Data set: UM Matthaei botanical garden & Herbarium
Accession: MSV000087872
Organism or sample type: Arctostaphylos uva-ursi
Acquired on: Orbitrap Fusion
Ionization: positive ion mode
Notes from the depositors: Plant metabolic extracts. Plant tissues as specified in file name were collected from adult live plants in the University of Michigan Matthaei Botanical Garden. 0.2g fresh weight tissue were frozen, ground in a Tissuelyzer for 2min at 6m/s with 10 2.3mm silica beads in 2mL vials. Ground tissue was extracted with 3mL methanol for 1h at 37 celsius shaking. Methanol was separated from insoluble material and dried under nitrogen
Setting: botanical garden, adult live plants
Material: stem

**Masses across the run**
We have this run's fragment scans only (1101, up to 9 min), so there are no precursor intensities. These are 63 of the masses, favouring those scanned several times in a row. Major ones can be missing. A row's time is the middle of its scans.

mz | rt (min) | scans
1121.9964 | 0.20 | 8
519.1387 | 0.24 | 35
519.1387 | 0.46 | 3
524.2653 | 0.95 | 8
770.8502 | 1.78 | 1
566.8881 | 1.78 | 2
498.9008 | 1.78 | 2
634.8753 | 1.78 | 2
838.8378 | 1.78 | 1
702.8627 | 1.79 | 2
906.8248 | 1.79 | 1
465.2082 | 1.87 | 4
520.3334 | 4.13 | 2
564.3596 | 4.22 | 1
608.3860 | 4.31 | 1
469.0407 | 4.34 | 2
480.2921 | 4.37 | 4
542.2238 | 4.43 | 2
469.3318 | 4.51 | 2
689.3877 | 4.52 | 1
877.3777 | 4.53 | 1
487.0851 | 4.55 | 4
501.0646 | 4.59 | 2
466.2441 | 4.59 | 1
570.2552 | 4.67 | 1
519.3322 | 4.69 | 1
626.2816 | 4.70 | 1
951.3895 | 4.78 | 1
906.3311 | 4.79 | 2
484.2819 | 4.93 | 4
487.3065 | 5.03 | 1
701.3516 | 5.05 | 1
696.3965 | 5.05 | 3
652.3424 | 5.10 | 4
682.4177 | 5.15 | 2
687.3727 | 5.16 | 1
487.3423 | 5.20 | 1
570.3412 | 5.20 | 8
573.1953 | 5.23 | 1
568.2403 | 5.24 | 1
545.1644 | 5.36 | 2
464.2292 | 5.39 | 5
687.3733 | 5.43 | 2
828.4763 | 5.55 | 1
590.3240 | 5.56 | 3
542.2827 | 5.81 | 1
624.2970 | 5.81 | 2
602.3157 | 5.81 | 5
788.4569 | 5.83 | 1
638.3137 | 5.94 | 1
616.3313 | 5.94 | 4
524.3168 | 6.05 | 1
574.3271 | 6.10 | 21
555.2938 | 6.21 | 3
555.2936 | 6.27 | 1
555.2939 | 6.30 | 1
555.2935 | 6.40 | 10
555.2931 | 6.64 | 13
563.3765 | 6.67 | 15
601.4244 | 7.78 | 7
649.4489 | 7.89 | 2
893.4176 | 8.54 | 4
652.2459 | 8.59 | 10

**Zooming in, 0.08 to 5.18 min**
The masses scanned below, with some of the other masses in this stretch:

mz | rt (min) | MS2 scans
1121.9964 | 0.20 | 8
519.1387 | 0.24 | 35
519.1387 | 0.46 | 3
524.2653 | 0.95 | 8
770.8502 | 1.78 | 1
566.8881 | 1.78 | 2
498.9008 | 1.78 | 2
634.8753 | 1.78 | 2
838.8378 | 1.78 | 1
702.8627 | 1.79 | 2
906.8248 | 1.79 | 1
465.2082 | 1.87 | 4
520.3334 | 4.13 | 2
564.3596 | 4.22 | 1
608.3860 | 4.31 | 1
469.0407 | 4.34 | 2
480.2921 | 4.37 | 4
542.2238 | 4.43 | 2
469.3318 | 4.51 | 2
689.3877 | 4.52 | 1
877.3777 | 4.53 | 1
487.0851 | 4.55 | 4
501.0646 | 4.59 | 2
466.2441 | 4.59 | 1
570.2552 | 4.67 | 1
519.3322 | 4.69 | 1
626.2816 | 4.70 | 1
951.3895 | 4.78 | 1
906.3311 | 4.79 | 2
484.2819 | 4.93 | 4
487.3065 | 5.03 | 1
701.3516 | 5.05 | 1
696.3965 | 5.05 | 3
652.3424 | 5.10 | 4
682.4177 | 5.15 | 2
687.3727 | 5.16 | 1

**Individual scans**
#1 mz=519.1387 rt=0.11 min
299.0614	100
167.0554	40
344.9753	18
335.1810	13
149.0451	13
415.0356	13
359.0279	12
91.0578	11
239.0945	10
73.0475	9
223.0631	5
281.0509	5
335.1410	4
Reads as siloxane background ion. Estimated probability 0.95.

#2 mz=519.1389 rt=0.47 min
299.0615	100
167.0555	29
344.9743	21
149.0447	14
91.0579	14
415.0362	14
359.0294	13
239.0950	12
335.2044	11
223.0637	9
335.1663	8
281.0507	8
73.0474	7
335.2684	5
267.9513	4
Reads as siloxane background ion. Estimated probability 0.95.

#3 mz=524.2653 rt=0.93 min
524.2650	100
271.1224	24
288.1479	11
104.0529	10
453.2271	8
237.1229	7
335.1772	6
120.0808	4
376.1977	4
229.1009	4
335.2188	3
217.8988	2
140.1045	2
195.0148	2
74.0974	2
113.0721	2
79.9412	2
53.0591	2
Tentatively Met-Arg-Phe-Ala acetate salt, CSCCC(N)C(=O)NC(CCCN=C(N)N)C(=O)NC(Cc1ccccc1)C(=O)NC(C)C(=O)O or a related isomer (C23H37N7O5S, [M+H]+). Estimated probability 0.52.
Ranked candidates for C23H37N7O5S [M+H]+: Met-Arg-Phe-Ala acetate salt, CSCCC(N)C(=O)NC(CCCN=C(N)N)C(=O)NC(Cc1ccccc1)C(=O)NC(C)C(=O)O, p=24%; other, p=76%
Peak formulas, by exact mass: 524.2650 = precursor; 453.2271 = C20H33N6O4S+; 376.1977 = C18H26N5O4+; 335.2188 = C16H27N6O2+; 288.1479 = C11H22N5O2S+; 237.1229 = C12H17N2O3+; 120.0808 = C8H10N+; 104.0529 = C4H10NS+; 74.0974 = C4H12N+

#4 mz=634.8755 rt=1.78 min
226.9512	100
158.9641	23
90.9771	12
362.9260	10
Reads as salt cluster ion. Estimated probability 0.80.

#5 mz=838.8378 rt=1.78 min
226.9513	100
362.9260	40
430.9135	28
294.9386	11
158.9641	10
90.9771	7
Reads as salt cluster ion. Estimated probability 0.89.

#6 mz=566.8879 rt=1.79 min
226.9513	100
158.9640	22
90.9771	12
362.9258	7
Reads as salt cluster ion. Estimated probability 0.80.

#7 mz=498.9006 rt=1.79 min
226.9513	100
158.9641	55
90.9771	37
Reads as salt cluster ion. Estimated probability 0.96.

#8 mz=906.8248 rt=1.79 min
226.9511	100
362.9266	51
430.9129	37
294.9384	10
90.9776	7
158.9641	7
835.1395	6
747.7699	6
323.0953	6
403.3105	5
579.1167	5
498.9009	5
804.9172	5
Reads as salt cluster ion. Estimated probability 0.90.

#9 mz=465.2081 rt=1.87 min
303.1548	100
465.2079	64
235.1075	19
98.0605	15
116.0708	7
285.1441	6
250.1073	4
Tentatively COC1=C(NC(CCC(N)=O)COC2OC(CO)C(O)C(O)C2O)CC(O)(CO)CC1=O or a related isomer (C19H32N2O11, [M+H]+). Estimated probability 0.51.
Ranked candidates for C19H32N2O11 [M+H]+: COC1=C(NC(CCC(N)=O)COC2OC(CO)C(O)C(O)C2O)CC(O)(CO)CC1=O, p=38%; COC1=C(NC(CCC(N)=O)COC2C(CO)OC(O)C(O)C2O)CC(O)(CO)CC1=O, p=18%; COC1=C(NC(CO)CCC(N)=O)CC(CO)(OC2C(CO)OC(O)C(O)C2O)CC1=O, p=3%; other, p=41%
Peak formulas, by exact mass: 465.2079 = precursor; 303.1548 = C13H23N2O6+; 285.1441 = C13H21N2O5+; 250.1073 = C13H16NO4+; 235.1075 = C12H15N2O3+; 116.0708 = C5H10NO2+; 98.0605 = C5H8NO+

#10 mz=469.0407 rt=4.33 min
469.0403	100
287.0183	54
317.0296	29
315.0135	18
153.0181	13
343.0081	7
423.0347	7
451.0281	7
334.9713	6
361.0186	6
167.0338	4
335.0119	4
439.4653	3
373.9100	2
Best ion formula, uncertain: C22H13O12+. Estimated probability 0.73.
Peak formulas, by exact mass: 469.0403 = precursor; 423.0347 = C21H11O10+; 361.0186 = C16H9O10+; 317.0296 = C15H9O8+; 153.0181 = C7H5O4+

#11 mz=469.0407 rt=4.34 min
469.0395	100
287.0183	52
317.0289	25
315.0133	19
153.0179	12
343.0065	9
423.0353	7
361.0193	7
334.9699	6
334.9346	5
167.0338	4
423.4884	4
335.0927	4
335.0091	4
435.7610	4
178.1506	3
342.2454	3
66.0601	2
Ion C22H13O12+, likely [M+H]+ of C22H12O12; structure open. Estimated probability 0.71.
Peak formulas, by exact mass: 469.0395 = precursor; 423.0353 = C21H11O10+; 361.0193 = C16H9O10+; 317.0289 = C15H9O8+; 153.0179 = C7H5O4+

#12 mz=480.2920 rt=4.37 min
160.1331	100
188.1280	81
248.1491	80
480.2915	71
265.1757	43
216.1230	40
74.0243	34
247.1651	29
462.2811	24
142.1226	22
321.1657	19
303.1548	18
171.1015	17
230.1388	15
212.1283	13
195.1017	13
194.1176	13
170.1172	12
Formula candidates: C21H42N3O9+ 0.13. Mass differences fit H2O to 462.2811. Low-mass fragments fit 74.0243 C2H4NO2+.

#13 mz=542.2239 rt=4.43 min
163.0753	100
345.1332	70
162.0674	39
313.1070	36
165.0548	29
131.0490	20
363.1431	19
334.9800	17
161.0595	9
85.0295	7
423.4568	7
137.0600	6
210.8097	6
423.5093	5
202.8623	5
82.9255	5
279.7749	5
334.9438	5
Tentatively COc1cc(C2Oc3cc(CCCO)cc(OC4OC(CO)C(O)C(O)C4O)c3OC2CO)ccc1O or a related isomer (C25H32O12, [M+NH4]+). Estimated probability 0.51.
Ranked candidates for C25H32O12 [M+NH4]+: COc1cc(C2Oc3cc(CCCO)cc(OC4OC(CO)C(O)C(O)C4O)c3OC2CO)ccc1O, p=24%; COc1cc(C2Oc3cc(CCCO)cc(O)c3OC2CO)ccc1OC1OC(CO)C(O)C(O)C1O, p=4%; other, p=72%
Peak formulas, by exact mass: 363.1431 = C19H23O7+; 345.1332 = C19H21O6+; 165.0548 = C9H9O3+; 163.0753 = C10H11O2+; 162.0674 = C10H10O2+•; 161.0595 = C10H9O2+; 137.0600 = C8H9O2+; 131.0490 = C9H7O+; 85.0295 = C4H5O2+

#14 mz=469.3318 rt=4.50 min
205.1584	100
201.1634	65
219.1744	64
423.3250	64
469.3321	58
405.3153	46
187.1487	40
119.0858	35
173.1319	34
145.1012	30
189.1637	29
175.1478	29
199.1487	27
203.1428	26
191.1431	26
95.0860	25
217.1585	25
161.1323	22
The ion is C30H45O4+. Estimated probability 1.00. Class: Prenol lipids.
Peak formulas, by exact mass: 469.3321 = precursor; 423.3250 = C29H43O2+; 405.3153 = C29H41O+; 219.1744 = C15H23O+; 217.1585 = C15H21O+; 205.1584 = C14H21O+; 203.1428 = C14H19O+; 201.1634 = C15H21+; 199.1487 = C15H19+; 191.1431 = C13H19O+; 189.1637 = C14H21+; 187.1487 = C14H19+; 175.1478 = C13H19+; 173.1319 = C13H17+; 161.1323 = C12H17+; 145.1012 = C11H13+; 119.0858 = C9H11+; 95.0860 = C7H11+

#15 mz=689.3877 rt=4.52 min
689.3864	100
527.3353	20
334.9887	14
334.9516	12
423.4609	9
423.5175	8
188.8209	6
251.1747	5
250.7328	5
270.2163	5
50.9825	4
Best ion formula, uncertain: C36H58NaO11+.

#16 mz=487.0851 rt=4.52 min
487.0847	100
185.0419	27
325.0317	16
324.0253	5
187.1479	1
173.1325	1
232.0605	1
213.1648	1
Tentatively Hyperoside, O=c1c(OC2OC(CO)C(O)C(O)C2O)c(-c2ccc(O)c(O)c2)oc2cc(O)cc(O)c12 or a related isomer (C21H20O12, [M+Na]+). Estimated probability 0.64. Class: Flavonoids.
Peak formulas, by exact mass: 487.0847 = precursor; 325.0317 = C15H10NaO7+; 324.0253 = C15H9NaO7+•; 185.0419 = C6H10NaO5+; 173.1325 = C13H17+

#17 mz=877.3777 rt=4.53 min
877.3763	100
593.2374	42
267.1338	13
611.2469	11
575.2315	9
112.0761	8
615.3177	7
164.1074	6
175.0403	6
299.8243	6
Low-mass fragments fit 164.1074 C10H14NO+, 112.0761 C6H10NO+.

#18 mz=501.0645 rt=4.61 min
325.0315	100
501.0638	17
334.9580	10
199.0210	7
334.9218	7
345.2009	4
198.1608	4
Best ion formula, uncertain: C21H18NaO13+. This scan alone may not settle the call. Estimated probability 0.81.
Peak formulas, by exact mass: 501.0638 = precursor; 325.0315 = C15H10NaO7+; 199.0210 = C6H8NaO6+

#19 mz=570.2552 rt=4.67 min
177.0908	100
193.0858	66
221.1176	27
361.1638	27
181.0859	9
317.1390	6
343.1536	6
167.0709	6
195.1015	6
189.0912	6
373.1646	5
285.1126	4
Tentatively COc1cc(C2Oc3c(OC)cc(CCCO)cc3C2COC2OC(CO)C(O)C(O)C2O)cc(OC)c1O or a related isomer (C27H36O12, [M+NH4]+). Estimated probability 0.52. Class: 2-arylbenzofuran flavonoids.
Ranked candidates for C27H36O12 [M+NH4]+: COc1cc(C2Oc3c(OC)cc(CCCO)cc3C2COC2OC(CO)C(O)C(O)C2O)cc(OC)c1O, p=25%; other, p=75%
Peak formulas, by exact mass: 373.1646 = C21H25O6+; 361.1638 = C20H25O6+; 343.1536 = C20H23O5+; 317.1390 = C18H21O5+; 285.1126 = C17H17O4+; 221.1176 = C13H17O3+; 195.1015 = C11H15O3+; 193.0858 = C11H13O3+; 189.0912 = C12H13O2+; 181.0859 = C10H13O3+; 177.0908 = C11H13O2+; 167.0709 = C9H11O3+

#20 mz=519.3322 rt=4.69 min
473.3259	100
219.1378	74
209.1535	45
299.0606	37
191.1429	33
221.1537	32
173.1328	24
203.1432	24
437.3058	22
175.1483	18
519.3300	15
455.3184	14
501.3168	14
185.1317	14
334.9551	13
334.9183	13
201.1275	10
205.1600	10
Tentatively CC1(C)CCC2(C(=O)O)CCC3(C)C(=CCC4C5(C)CC(O)C(O)C(C)(C(=O)O)C5CCC43C)C2C1O or a related isomer (C30H46O7, [M+H]+). Estimated probability 0.55.
Peak formulas, by exact mass: 519.3300 = precursor; 473.3259 = C29H45O5+; 455.3184 = C29H43O4+; 437.3058 = C29H41O3+; 221.1537 = C14H21O2+; 219.1378 = C14H19O2+; 209.1535 = C13H21O2+; 203.1432 = C14H19O+; 201.1275 = C14H17O+; 191.1429 = C13H19O+; 185.1317 = C14H17+; 175.1483 = C13H19+; 173.1328 = C13H17+

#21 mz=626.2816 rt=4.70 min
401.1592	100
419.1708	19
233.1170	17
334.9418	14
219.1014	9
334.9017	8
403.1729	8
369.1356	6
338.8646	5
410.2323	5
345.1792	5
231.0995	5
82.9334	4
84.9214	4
Ion C30H44NO13+, likely [M+NH4]+ of C30H40O13; structure open. This scan alone may not settle the call. Estimated probability 0.91.
Peak formulas, by exact mass: 419.1708 = C22H27O8+; 410.2323 = C25H32NO4+; 401.1592 = C22H25O7+; 233.1170 = C14H17O3+; 219.1014 = C13H15O3+

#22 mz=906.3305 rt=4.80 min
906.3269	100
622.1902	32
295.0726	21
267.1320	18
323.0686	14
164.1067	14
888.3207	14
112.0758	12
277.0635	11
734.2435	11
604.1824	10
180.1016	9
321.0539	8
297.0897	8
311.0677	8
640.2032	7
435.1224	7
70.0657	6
Mass differences fit H2O to 888.3207. Low-mass fragments fit 112.0758 C6H10NO+, 70.0657 C4H8N+. Possible markers: 70.0657 (proline immonium).

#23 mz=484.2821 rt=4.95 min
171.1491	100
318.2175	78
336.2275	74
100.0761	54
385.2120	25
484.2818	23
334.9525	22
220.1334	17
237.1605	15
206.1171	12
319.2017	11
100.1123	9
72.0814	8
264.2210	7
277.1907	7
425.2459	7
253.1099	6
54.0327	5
Tentatively CC(=O)NCCCCN(CCCNC(=O)CCc1ccc(O)cc1)C(=O)CCc1ccc(O)cc1 or a related isomer (C27H37N3O5, [M+H]+). Estimated probability 0.51.
Ranked candidates for C27H37N3O5 [M+H]+: CC(=O)NCCCCN(CCCNC(=O)CCc1ccc(O)cc1)C(=O)CCc1ccc(O)cc1, p=35%; other, p=65%
Peak formulas, by exact mass: 484.2818 = precursor; 425.2459 = C25H33N2O4+; 385.2120 = C22H29N2O4+; 336.2275 = C18H30N3O3+; 319.2017 = C18H27N2O3+; 318.2175 = C18H28N3O2+; 277.1907 = C16H25N2O2+; 237.1605 = C13H21N2O2+; 220.1334 = C13H18NO2+; 206.1171 = C12H16NO2+; 171.1491 = C9H19N2O+; 100.1123 = C6H14N+; 100.0761 = C5H10NO+; 72.0814 = C4H10N+

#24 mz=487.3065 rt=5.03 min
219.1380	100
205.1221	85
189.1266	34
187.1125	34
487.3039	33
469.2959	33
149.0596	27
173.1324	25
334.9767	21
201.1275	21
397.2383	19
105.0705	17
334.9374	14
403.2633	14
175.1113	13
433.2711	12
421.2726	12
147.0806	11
Best ion formula, uncertain: C29H43O6+. Estimated probability 0.83.
Peak formulas, by exact mass: 487.3039 = precursor; 469.2959 = C29H41O5+; 421.2726 = C28H37O3+; 403.2633 = C28H35O2+; 397.2383 = C25H33O4+; 219.1380 = C14H19O2+; 205.1221 = C13H17O2+; 201.1275 = C14H17O+; 189.1266 = C13H17O+; 187.1125 = C13H15O+; 175.1113 = C12H15O+; 173.1324 = C13H17+; 149.0596 = C9H9O2+; 147.0806 = C10H11O+; 105.0705 = C8H9+

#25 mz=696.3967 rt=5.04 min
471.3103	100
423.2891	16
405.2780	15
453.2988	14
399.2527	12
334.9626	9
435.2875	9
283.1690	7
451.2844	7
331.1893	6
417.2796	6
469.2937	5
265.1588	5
Ion C36H58NO12+, likely [M+NH4]+ of C36H54O12; structure open. Estimated probability 0.93.
Peak formulas, by exact mass: 471.3103 = C29H43O5+; 469.2937 = C29H41O5+; 453.2988 = C29H41O4+; 423.2891 = C28H39O3+; 399.2527 = C25H35O4+; 331.1893 = C20H27O4+; 283.1690 = C19H23O2+; 265.1588 = C19H21O+

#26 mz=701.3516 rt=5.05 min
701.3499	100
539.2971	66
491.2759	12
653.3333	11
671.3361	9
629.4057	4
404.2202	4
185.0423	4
Appears at about the same time as scan 25, and together they fit one molecule, C36H54O12, as [M+NH4]+ there and [M+Na]+ here. That would make the ion C36H54NaO12+.
Peak formulas, by exact mass: 701.3499 = precursor; 653.3333 = C35H50NaO10+; 539.2971 = C30H44NaO7+; 491.2759 = C29H40NaO5+; 185.0423 = C6H10NaO5+

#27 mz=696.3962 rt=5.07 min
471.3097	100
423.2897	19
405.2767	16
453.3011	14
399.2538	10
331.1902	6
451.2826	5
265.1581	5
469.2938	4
Ion C36H58NO12+, likely [M+NH4]+ of C36H54O12; structure open. Estimated probability 0.93.
Peak formulas, by exact mass: 471.3097 = C29H43O5+; 469.2938 = C29H41O5+; 453.3011 = C29H41O4+; 423.2897 = C28H39O3+; 399.2538 = C25H35O4+; 331.1902 = C20H27O4+; 265.1581 = C19H21O+

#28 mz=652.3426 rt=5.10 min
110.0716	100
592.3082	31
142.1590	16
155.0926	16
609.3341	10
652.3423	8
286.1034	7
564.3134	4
Low-mass fragments fit 155.0926 C6H11N4O+, 142.1590 C9H20N+.

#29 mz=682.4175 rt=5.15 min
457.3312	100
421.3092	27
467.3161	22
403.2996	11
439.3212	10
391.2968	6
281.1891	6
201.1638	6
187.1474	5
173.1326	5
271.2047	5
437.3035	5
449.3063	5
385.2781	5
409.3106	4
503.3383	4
Tentatively Ilexsaponin A1, CC1CCC2(C(=O)OC3OC(CO)C(O)C(O)C3O)CCC3(C)C(=CCC4C5(C)CCC(O)C(C)(C(=O)O)C5CCC43C)C2C1(C)O or a related isomer (C36H56O11, [M+NH4]+). Estimated probability 0.58.
Peak formulas, by exact mass: 503.3383 = C30H47O6+; 457.3312 = C29H45O4+; 439.3212 = C29H43O3+; 409.3106 = C28H41O2+; 281.1891 = C20H25O+; 271.2047 = C19H27O+; 201.1638 = C15H21+; 187.1474 = C14H19+; 173.1326 = C13H17+

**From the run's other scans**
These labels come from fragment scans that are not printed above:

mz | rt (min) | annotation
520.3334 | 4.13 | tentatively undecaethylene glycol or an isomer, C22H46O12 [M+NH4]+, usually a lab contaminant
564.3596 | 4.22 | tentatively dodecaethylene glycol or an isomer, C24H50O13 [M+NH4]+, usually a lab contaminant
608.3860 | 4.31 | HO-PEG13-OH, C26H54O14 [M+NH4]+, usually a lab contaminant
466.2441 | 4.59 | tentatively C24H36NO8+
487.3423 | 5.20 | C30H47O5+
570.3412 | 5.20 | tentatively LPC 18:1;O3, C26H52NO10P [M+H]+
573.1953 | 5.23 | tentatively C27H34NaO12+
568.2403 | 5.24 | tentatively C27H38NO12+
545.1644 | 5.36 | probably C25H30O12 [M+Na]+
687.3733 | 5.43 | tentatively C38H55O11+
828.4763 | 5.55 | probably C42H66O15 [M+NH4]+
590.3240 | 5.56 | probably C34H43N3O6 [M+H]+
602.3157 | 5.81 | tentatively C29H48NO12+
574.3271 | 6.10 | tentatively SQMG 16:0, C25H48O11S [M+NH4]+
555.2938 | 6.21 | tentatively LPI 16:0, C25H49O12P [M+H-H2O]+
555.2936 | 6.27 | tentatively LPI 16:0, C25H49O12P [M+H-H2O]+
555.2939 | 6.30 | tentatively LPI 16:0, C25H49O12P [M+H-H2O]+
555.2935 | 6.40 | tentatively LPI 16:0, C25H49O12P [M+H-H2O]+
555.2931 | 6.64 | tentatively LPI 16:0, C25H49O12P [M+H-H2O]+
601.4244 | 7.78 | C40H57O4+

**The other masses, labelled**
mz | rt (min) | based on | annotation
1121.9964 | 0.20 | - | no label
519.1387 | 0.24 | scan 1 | probably a siloxane background ion
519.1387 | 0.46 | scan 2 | probably a siloxane background ion
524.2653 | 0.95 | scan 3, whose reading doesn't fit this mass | no label
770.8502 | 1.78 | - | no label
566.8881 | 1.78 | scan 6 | probably a salt cluster ion
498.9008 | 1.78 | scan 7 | probably a salt cluster ion
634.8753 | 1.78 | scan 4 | probably a salt cluster ion
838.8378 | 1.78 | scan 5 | probably a salt cluster ion
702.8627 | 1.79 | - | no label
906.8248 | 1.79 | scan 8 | probably a salt cluster ion
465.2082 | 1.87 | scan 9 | tentatively COC1=C(NC(CCC(N)=O)COC2OC(CO)C(O)C(O)C2O)CC(O)(CO)CC1=O or an isomer, C19H32N2O11 [M+H]+
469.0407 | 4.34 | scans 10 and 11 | probably C22H12O12 [M+H]+
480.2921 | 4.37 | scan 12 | no label
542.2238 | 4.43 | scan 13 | tentatively COc1cc(C2Oc3cc(CCCO)cc(OC4OC(CO)C(O)C(O)C4O)c3OC2CO)ccc1O or an isomer, C25H32O12 [M+NH4]+
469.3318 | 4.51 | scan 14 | C30H45O4+
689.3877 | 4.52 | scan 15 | tentatively C36H58NaO11+
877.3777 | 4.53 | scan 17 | no label
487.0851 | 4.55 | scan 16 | tentatively Hyperoside or an isomer, C21H20O12 [M+Na]+
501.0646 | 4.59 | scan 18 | tentatively C21H18NaO13+
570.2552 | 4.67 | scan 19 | tentatively COc1cc(C2Oc3c(OC)cc(CCCO)cc3C2COC2OC(CO)C(O)C(O)C2O)cc(OC)c1O or an isomer, C27H36O12 [M+NH4]+
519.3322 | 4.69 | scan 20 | tentatively CC1(C)CCC2(C(=O)O)CCC3(C)C(=CCC4C5(C)CC(O)C(O)C(C)(C(=O)O)C5CCC43C)C2C1O or an isomer, C30H46O7 [M+H]+
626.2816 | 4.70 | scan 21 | probably C30H40O13 [M+NH4]+
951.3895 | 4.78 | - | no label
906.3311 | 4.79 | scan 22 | no label
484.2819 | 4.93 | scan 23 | tentatively CC(=O)NCCCCN(CCCNC(=O)CCc1ccc(O)cc1)C(=O)CCc1ccc(O)cc1 or an isomer, C27H37N3O5 [M+H]+
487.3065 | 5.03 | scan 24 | tentatively C29H43O6+
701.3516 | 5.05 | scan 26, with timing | probably [M+Na]+ of the molecule that gives 696.3965 (C36H54O12)
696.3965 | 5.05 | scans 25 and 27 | probably C36H54O12 [M+NH4]+
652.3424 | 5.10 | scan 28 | no label
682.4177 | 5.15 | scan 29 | tentatively Ilexsaponin A1 or an isomer, C36H56O11 [M+NH4]+
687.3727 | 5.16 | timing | probably [M+Na]+ of the molecule that gives 682.4177 (tentatively Ilexsaponin A1 or an isomer)
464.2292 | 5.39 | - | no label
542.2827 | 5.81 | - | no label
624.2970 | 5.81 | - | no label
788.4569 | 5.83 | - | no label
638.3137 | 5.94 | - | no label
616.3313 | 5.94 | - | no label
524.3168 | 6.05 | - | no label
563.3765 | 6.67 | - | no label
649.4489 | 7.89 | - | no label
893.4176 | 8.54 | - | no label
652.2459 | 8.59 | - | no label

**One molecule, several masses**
- At 5.05 min, 2 masses probably come from one molecule, C36H54O12: 696.3965 [M+NH4]+ and 701.3516 [M+Na]+.
- At 5.15 min, 2 masses probably come from one molecule, tentatively Ilexsaponin A1 or an isomer (C36H56O11): 682.4177 [M+NH4]+ and 687.3727 [M+Na]+.